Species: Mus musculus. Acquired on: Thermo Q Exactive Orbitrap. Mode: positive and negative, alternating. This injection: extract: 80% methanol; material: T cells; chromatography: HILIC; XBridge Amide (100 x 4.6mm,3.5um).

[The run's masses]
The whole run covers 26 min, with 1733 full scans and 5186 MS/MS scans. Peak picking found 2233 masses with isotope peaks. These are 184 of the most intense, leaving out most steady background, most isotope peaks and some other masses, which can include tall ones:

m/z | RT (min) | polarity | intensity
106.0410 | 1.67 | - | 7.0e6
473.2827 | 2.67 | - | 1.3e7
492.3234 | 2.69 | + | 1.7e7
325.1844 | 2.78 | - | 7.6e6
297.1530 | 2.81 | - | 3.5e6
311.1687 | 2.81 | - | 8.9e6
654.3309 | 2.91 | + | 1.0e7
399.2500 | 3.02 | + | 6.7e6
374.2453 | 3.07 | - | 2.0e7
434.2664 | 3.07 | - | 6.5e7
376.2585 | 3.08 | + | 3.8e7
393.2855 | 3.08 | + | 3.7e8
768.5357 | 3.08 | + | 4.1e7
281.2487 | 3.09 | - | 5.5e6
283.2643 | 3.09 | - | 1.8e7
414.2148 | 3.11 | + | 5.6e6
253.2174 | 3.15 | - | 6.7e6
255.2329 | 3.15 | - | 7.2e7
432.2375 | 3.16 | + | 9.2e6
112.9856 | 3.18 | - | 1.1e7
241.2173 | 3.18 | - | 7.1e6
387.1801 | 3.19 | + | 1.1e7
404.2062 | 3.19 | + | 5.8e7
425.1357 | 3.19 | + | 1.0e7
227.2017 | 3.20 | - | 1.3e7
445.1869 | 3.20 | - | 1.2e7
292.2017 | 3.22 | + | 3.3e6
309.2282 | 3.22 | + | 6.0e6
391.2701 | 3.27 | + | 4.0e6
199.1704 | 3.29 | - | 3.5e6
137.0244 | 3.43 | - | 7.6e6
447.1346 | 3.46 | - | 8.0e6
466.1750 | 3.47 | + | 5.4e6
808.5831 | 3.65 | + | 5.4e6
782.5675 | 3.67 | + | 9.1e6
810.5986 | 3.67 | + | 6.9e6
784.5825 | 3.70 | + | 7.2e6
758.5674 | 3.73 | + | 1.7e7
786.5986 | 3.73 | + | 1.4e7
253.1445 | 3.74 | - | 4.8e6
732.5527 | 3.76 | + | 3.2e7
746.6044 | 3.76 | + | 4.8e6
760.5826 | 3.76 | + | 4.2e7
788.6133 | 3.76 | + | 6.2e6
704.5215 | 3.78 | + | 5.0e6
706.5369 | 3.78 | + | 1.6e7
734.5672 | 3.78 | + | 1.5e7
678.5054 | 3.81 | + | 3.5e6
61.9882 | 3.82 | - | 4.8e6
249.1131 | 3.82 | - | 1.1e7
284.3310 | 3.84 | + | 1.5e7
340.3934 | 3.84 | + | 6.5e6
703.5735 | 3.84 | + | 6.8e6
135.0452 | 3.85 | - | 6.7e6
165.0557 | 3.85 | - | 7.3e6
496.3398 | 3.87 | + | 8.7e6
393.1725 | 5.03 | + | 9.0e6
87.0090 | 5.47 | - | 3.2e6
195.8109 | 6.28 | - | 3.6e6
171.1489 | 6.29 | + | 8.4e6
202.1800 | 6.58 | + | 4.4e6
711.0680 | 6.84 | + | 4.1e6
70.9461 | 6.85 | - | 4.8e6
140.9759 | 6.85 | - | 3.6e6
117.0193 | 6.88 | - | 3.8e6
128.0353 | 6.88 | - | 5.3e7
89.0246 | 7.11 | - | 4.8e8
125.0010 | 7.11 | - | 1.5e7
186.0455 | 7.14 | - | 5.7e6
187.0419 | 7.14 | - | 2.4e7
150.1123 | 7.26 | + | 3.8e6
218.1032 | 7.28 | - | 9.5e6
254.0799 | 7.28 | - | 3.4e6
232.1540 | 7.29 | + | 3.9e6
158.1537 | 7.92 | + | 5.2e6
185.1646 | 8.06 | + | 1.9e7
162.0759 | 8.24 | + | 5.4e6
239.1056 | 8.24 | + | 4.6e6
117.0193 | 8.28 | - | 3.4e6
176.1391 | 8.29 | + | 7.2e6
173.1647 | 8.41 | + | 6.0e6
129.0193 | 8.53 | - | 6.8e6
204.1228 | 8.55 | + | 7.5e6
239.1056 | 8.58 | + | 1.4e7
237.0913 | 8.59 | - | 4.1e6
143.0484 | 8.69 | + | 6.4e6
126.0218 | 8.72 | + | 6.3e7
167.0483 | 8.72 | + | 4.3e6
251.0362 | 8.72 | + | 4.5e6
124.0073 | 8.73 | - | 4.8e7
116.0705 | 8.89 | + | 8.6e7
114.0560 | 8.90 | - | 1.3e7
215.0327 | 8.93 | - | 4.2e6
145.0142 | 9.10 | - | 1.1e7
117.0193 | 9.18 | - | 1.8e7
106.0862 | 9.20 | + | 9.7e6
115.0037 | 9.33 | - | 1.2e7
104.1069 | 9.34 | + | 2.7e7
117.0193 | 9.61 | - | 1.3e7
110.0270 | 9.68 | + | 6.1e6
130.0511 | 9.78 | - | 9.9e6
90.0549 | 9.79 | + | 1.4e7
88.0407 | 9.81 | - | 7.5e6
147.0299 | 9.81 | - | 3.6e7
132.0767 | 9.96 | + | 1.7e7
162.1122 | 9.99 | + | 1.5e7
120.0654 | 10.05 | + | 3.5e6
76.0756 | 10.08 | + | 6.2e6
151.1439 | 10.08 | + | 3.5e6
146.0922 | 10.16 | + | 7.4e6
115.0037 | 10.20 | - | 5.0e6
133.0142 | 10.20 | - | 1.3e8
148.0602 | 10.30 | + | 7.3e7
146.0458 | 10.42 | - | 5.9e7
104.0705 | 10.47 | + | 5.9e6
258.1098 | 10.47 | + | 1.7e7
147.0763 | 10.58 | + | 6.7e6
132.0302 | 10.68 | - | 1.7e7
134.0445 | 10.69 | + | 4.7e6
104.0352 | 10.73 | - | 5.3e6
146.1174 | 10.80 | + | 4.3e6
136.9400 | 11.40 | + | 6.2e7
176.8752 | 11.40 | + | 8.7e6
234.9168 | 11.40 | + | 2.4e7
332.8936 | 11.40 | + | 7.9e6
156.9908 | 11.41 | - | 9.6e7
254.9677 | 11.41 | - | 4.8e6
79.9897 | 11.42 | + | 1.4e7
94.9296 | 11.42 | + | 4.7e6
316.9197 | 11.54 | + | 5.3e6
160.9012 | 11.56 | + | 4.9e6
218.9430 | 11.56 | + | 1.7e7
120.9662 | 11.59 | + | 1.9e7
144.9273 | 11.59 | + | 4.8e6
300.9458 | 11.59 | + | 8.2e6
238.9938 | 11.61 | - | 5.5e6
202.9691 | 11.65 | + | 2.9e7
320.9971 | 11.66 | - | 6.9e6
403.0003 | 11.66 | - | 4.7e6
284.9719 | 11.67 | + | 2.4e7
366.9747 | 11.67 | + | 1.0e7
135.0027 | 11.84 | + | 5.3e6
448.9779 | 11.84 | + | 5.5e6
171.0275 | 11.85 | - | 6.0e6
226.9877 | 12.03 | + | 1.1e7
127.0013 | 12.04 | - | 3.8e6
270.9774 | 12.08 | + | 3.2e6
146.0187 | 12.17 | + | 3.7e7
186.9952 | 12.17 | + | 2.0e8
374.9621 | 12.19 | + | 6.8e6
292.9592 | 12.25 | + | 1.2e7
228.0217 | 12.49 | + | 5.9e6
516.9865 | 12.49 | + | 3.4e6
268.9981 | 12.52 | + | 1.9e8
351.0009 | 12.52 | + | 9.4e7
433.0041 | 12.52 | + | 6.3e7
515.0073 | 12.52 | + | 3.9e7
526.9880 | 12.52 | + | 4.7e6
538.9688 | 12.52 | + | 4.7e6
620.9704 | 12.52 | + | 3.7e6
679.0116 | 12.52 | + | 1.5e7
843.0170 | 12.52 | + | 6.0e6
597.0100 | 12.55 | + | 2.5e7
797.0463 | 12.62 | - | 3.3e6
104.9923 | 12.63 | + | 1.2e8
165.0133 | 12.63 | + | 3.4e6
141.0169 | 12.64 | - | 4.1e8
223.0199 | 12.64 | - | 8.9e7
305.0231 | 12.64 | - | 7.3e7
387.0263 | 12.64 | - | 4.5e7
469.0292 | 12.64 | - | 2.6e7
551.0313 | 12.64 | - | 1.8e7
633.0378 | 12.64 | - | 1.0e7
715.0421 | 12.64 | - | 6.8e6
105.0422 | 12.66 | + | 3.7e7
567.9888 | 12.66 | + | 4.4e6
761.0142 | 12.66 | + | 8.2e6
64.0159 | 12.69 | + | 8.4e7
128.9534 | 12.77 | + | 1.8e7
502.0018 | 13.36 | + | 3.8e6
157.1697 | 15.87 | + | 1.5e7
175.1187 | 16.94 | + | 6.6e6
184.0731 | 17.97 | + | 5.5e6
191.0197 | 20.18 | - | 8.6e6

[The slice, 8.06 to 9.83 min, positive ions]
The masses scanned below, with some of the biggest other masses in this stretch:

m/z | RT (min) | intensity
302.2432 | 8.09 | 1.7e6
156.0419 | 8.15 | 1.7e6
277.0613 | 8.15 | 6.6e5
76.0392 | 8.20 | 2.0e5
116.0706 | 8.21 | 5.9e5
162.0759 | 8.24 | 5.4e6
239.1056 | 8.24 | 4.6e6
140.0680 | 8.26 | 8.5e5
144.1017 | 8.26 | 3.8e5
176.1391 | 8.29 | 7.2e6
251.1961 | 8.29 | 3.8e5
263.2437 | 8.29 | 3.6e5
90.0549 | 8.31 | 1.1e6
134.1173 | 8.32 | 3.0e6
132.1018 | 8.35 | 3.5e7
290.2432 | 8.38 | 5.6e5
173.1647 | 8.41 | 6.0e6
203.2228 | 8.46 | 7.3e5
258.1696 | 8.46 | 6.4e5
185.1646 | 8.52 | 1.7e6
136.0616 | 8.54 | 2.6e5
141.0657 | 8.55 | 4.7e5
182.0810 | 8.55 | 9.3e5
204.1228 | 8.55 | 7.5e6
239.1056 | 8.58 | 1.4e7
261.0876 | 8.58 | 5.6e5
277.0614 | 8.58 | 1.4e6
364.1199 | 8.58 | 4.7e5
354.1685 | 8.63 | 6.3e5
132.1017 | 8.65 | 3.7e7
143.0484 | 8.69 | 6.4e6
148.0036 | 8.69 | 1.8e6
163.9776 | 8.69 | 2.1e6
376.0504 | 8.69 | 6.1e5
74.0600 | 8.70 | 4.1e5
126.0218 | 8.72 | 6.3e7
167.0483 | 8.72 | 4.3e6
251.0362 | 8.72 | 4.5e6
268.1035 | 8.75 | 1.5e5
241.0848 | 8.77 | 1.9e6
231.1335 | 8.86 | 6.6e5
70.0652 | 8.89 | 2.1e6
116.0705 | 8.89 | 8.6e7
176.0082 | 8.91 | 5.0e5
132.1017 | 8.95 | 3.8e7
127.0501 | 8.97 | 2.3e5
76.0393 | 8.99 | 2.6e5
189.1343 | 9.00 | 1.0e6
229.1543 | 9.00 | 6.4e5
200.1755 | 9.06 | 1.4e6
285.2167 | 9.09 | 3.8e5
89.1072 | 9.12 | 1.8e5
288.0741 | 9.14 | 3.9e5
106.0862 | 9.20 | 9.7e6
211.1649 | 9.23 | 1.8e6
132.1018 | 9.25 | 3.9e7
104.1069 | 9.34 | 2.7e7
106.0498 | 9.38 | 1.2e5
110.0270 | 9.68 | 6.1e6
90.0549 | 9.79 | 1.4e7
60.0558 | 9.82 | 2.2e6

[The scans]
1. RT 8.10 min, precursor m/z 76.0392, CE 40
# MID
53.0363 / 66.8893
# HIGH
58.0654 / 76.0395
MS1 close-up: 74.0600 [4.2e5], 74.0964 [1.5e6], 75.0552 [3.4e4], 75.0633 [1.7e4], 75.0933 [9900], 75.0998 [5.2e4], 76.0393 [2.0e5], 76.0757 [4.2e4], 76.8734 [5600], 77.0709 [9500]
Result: Best ion formula, uncertain: C2H6NO2+. Some main peaks are unassigned, so the spectrum may be mixed.

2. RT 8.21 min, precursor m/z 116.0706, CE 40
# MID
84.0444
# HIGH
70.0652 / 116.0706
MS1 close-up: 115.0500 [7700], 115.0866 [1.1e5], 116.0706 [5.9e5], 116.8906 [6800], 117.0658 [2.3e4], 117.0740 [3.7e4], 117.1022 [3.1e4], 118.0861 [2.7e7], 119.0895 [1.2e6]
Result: [M+H]+ of C5H9NO2; a weak lead is Proline, O=C(O)C1CCCN1 or something close to it.
Possible structures for C5H9NO2 [M+H]+ (probability):
Proline, O=C(O)C1CCCN1 0.46
something else 0.54
Annotated peaks:
116.0706 precursor
84.0444 C4H6NO+ (CH4O lost)
70.0652 C4H8N+ (CH2O2 lost)

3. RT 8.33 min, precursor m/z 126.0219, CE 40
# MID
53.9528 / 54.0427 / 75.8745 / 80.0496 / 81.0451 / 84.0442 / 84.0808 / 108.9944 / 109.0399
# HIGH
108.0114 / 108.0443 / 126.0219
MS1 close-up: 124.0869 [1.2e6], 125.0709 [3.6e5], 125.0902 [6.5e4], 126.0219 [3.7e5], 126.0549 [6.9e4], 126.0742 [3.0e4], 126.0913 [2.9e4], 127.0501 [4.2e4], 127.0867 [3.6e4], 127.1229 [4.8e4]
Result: Likely Taurine, NCCS(=O)(=O)O (C2H7NO3S, [M+H]+).

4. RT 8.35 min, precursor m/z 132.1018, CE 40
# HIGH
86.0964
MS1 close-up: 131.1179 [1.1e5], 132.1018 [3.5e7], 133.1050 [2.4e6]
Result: Likely formula C6H13NO2 ([M+H]+, ion C6H14NO2+). Class: Carboxylic acids and derivatives.
Possible structures for C6H13NO2 [M+H]+ (probability):
Leucine, CC(C)CC(N)C(=O)O 0.36
Isoleucine, CCC(C)C(N)C(=O)O 0.08
something else 0.56
Annotated peaks:
86.0964 C5H12N+ (CH2O2 lost)

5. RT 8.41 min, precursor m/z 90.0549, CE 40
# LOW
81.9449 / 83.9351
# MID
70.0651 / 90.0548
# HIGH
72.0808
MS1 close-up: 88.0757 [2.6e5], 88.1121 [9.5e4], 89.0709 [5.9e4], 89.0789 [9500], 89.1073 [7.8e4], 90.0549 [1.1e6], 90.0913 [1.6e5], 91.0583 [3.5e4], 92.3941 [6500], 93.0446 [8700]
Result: The ion is C3H8NO2+. Some main peaks are unassigned, so the spectrum may be mixed.

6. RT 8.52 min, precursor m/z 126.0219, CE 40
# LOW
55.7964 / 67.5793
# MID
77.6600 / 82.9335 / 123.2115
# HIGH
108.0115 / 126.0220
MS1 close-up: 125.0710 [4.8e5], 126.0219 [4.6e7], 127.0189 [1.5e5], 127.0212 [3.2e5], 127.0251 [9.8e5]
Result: Likely formula C2H7NO3S ([M+H]+, ion C2H8NO3S+). This scan alone may not settle the call.
Possible structures for C2H7NO3S [M+H]+ (probability):
Taurine, NCCS(=O)(=O)O 0.43
2-amino-1-hydroxyethanesulfinic acid, NCC(O)S(=O)O 0.18
1-amino-2-hydroxyethanesulfinic acid, NC(CO)S(=O)O 0.10
something else 0.29
Annotated peaks:
126.0220 precursor
108.0115 C2H6NO2S+ (H2O lost)

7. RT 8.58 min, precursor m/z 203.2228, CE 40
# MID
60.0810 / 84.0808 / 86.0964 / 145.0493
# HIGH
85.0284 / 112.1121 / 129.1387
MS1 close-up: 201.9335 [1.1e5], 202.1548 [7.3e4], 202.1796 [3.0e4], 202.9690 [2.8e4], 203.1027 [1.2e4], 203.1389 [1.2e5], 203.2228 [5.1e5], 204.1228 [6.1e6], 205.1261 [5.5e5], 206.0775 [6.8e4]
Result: The ion is C10H27N4+. Some main peaks are unassigned, so the spectrum may be mixed.

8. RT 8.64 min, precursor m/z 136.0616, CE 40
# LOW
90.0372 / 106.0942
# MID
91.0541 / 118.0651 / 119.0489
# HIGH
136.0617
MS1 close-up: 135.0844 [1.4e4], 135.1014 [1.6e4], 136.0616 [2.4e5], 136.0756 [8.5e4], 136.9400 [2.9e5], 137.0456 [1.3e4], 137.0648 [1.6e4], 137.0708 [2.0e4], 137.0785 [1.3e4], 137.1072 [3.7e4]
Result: Best ion formula, uncertain: C5H6N5+.

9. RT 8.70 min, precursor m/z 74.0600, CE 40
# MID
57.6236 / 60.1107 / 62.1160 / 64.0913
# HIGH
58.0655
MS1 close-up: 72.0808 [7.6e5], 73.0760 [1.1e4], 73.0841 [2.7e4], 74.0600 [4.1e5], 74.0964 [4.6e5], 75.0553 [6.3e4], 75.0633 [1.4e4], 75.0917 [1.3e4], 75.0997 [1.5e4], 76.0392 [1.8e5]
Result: The ion is C3H8NO+. May be an in-source fragment. The spectrum may be mixed.

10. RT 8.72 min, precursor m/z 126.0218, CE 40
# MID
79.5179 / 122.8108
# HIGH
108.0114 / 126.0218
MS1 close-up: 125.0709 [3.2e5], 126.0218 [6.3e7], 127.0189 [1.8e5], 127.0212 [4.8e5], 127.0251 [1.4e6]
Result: Likely formula C2H7NO3S ([M+H]+, ion C2H8NO3S+). This scan alone may not settle the call.
Possible structures for C2H7NO3S [M+H]+ (probability):
Taurine, NCCS(=O)(=O)O 0.43
something else 0.57
Annotated peaks:
126.0218 precursor
108.0114 C2H6NO2S+ (H2O lost)

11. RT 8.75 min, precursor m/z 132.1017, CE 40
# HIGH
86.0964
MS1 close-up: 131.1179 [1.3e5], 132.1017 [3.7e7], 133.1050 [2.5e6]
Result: Likely formula C6H13NO2 ([M+H]+, ion C6H14NO2+).
Possible structures for C6H13NO2 [M+H]+ (probability):
Leucine, CC(C)CC(N)C(=O)O 0.32
Norleucine, CCCCC(N)C(=O)O 0.09
something else 0.59
Annotated peaks:
86.0964 C5H12N+ (CH2O2 lost)

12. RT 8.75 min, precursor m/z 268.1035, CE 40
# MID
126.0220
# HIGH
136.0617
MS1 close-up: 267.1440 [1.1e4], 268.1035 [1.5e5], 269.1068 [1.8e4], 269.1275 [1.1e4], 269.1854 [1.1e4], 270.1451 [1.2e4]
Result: Best ion formula, uncertain: C10H14N5O4+.
Possible structures for C10H13N5O4 [M+H]+ (probability):
2-(hydroxymethyl)-5-(2-imino-1H-purin-9-yl)oxolane-3,4-diol, N=c1nc2c(c[nH]1)ncn2C1OC(CO)C(O)C1O 0.14
Adenosine, Nc1ncnc2c1ncn2C1OC(CO)C(O)C1O 0.06
something else 0.80
Annotated peaks:
136.0617 C5H6N5+

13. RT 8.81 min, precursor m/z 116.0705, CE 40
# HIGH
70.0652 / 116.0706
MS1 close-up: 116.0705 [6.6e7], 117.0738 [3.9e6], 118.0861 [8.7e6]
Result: Likely Proline, O=C(O)C1CCCN1 (C5H9NO2, [M+H]+). This scan alone may not settle the call.
Possible structures for C5H9NO2 [M+H]+ (probability):
Proline, O=C(O)C1CCCN1 0.86
something else 0.14
Annotated peaks:
116.0706 precursor
70.0652 C4H8N+ pyrrolinium (proline/pyrrolidine immonium)

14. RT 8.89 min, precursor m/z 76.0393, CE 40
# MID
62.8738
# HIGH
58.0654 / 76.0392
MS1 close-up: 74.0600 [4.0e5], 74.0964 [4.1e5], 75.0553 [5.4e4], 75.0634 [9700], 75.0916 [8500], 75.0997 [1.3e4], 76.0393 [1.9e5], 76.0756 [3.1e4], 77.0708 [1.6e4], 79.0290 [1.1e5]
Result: Best ion formula, uncertain: C2H6NO2+. This scan alone may not settle the call. Some main peaks are unassigned, so the spectrum may be mixed.

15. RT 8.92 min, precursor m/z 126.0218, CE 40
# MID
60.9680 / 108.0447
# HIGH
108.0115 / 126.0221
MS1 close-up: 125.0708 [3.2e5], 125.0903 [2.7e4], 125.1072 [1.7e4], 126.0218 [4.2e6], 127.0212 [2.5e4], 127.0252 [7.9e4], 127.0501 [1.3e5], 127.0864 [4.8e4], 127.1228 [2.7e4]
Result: Likely formula C2H7NO3S ([M+H]+, ion C2H8NO3S+).
Possible structures for C2H7NO3S [M+H]+ (probability):
Taurine, NCCS(=O)(=O)O 0.48
something else 0.52
Annotated peaks:
126.0221 precursor
108.0115 C2H6NO2S+ (H2O lost)

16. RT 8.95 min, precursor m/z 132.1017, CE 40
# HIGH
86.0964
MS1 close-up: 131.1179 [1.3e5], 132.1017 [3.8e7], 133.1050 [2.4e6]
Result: [M+H]+ of C6H13NO2; a weak lead is Isoleucine, CCC(C)C(N)C(=O)O or something close to it. Class: Carboxylic acids and derivatives.
Possible structures for C6H13NO2 [M+H]+ (probability):
Isoleucine, CCC(C)C(N)C(=O)O 0.26
Leucine, CC(C)CC(N)C(=O)O 0.09
Norleucine, CCCCC(N)C(=O)O 0.03
something else 0.62
Annotated peaks:
86.0964 C5H12N+ (CH2O2 lost)

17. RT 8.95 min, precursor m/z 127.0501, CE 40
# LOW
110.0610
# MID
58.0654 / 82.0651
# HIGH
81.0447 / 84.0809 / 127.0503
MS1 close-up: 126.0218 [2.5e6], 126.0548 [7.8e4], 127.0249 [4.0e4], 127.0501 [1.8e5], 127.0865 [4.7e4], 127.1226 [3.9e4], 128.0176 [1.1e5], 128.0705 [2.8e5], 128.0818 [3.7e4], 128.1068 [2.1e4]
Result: Likely formula C5H6N2O2 ([M+H]+, ion C5H7N2O2+). This scan alone may not settle the call.
Possible structures for C5H6N2O2 [M+H]+ (probability):
4-imidazoleacetic acid, O=C(O)Cc1cnc[nH]1 0.38
something else 0.62
Annotated peaks:
127.0503 precursor
81.0447 C4H5N2+ (CH2O2 lost)

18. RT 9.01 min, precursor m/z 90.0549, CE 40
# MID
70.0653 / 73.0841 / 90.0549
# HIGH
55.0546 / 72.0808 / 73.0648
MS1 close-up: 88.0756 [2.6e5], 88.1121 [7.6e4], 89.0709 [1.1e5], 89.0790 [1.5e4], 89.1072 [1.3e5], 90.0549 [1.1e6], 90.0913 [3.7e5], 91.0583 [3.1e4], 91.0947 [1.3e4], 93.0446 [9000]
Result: The ion is C3H8NO2+. Some main peaks are unassigned, so the spectrum may be mixed.

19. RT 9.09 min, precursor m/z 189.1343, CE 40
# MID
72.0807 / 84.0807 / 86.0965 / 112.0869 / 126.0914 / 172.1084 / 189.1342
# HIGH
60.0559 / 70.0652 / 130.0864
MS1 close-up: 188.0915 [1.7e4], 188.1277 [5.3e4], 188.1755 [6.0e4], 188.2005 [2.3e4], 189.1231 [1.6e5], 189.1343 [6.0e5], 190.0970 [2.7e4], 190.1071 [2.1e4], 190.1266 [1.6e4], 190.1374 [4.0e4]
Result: Likely Arginine methyl ester, COC(=O)C(N)CCCN=C(N)N or a close isomer (C7H16N4O2, [M+H]+).
Annotated peaks:
189.1342 precursor
172.1084 C7H14N3O2+ (NH3 lost)
130.0864 C6H12NO2+ (CH5N3 lost)
112.0869 C5H10N3+ (C2H7NO2 lost)
86.0965 C5H12N+
84.0807 C5H10N+
72.0807 C4H10N+
70.0652 C4H8N+

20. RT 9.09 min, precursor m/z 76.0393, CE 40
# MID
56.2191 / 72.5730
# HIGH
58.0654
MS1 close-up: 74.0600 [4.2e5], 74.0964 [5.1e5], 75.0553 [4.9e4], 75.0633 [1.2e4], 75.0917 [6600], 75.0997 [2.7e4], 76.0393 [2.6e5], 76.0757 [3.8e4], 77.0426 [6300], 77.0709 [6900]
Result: The ion is C2H6NO2+. This scan alone may not settle the call. Some main peaks are unassigned, so the spectrum may be mixed.

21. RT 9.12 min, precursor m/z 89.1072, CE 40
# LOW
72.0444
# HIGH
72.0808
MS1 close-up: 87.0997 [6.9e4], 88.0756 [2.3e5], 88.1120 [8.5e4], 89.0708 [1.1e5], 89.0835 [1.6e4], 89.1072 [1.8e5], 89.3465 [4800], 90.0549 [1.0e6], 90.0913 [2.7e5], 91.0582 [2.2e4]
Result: Likely formula C4H12N2 ([M+H]+, ion C4H13N2+). Class: Organonitrogen compounds.
Possible structures for C4H12N2 [M+H]+ (probability):
Putrescine, NCCCCN 0.45
something else 0.55
Annotated peaks:
72.0808 C4H10N+ (NH3 lost)

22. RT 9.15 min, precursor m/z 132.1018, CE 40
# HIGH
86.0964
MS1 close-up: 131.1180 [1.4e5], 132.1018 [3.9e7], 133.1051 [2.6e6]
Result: Likely formula C6H13NO2 ([M+H]+, ion C6H14NO2+).
Annotated peaks:
86.0964 C5H12N+ (CH2O2 lost)

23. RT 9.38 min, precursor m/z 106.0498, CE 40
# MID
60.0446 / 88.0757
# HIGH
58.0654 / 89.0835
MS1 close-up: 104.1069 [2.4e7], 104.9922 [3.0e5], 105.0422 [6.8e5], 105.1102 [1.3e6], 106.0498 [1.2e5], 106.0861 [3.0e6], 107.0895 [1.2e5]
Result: The ion is C3H8NO3+. The spectrum may be mixed.

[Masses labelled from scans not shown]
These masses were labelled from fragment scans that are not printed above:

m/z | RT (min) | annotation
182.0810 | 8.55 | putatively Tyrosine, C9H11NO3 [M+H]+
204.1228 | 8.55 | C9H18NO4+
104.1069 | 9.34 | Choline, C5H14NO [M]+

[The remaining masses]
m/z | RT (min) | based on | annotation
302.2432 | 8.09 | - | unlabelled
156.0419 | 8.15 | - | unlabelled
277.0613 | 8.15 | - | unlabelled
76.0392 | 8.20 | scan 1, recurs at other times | tentatively C2H6NO2+ (the spectrum may be mixed) (perhaps background, or a peak's tail)
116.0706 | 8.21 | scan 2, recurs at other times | tentatively Proline or an isomer, C5H9NO2 [M+H]+ (perhaps background, or a peak's tail)
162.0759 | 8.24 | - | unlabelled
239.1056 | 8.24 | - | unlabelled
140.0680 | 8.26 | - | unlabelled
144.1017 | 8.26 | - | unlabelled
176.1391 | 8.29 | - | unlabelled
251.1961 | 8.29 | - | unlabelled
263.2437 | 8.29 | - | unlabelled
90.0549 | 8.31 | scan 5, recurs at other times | probably C3H8NO2+ (the spectrum may be mixed) (perhaps background, or a peak's tail)
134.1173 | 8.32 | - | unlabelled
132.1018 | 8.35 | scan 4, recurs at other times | probably C6H13NO2 [M+H]+ (perhaps background, or a peak's tail)
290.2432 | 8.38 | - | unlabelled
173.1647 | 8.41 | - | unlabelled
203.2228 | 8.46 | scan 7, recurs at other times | probably C10H27N4+ (the spectrum may be mixed) (perhaps background, or a peak's tail)
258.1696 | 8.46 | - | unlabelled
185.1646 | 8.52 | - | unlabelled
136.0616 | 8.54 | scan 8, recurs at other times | tentatively C5H6N5+ (perhaps background, or a peak's tail)
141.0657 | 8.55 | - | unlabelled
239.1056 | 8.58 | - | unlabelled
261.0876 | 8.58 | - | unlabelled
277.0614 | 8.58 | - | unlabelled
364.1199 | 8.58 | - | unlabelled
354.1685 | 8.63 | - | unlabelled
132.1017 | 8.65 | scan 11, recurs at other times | probably C6H13NO2 [M+H]+ (perhaps background, or a peak's tail)
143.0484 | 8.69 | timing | probably [M+NH4]+ of the molecule that gives 126.0218 (likely Taurine)
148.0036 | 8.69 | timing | probably [M+Na]+ of the molecule that gives 126.0218 (likely Taurine)
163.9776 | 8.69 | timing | probably [M+K]+ of the molecule that gives 126.0218 (likely Taurine)
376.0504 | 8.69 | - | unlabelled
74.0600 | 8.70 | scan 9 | probably C3H8NO+ (the spectrum may be mixed)
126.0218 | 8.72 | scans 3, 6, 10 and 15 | likely Taurine, C2H7NO3S [M+H]+
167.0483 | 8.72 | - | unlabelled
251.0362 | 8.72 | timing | probably [2M+H]+ of the molecule that gives 126.0218 (likely Taurine)
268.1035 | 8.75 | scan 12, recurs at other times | tentatively C10H14N5O4+ (perhaps background, or a peak's tail)
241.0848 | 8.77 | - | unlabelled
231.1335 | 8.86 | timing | probably [2M+H]+ of the molecule that gives 116.0705 (likely Proline)
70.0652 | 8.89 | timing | probably an in-source fragment of the molecule that gives 116.0705 (likely Proline)
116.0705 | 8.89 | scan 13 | likely Proline, C5H9NO2 [M+H]+
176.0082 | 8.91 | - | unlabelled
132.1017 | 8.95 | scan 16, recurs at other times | tentatively Isoleucine or an isomer, C6H13NO2 [M+H]+ (perhaps background, or a peak's tail)
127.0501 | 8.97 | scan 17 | probably C5H6N2O2 [M+H]+
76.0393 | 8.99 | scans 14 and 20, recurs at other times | tentatively C2H6NO2+ (the spectrum may be mixed) (perhaps background, or a peak's tail)
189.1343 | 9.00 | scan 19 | likely Arginine methyl ester or an isomer, C7H16N4O2 [M+H]+
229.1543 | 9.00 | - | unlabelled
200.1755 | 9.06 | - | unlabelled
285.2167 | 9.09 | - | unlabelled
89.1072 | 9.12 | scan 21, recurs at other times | probably C4H12N2 [M+H]+ (perhaps background, or a peak's tail)
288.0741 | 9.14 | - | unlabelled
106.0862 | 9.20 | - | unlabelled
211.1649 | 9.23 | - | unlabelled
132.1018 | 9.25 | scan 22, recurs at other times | probably C6H13NO2 [M+H]+ (perhaps background, or a peak's tail)
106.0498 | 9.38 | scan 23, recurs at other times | probably C3H8NO3+ (the spectrum may be mixed) (perhaps background, or a peak's tail)
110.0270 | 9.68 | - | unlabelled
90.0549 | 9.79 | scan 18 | probably C3H8NO2+ (the spectrum may be mixed)
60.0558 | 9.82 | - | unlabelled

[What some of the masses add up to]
- At 8.72 min, 5 masses probably come from one molecule, likely Taurine (C2H7NO3S): 126.0218 [M+H]+, 148.0036 [M+Na]+, 143.0484 [M+NH4]+, 163.9776 [M+K]+ and 251.0362 [2M+H]+.
- At 8.89 min, 3 masses probably come from one molecule, likely Proline (C5H9NO2): 116.0705 [M+H]+, 231.1335 [2M+H]+ and 70.0652 fragment.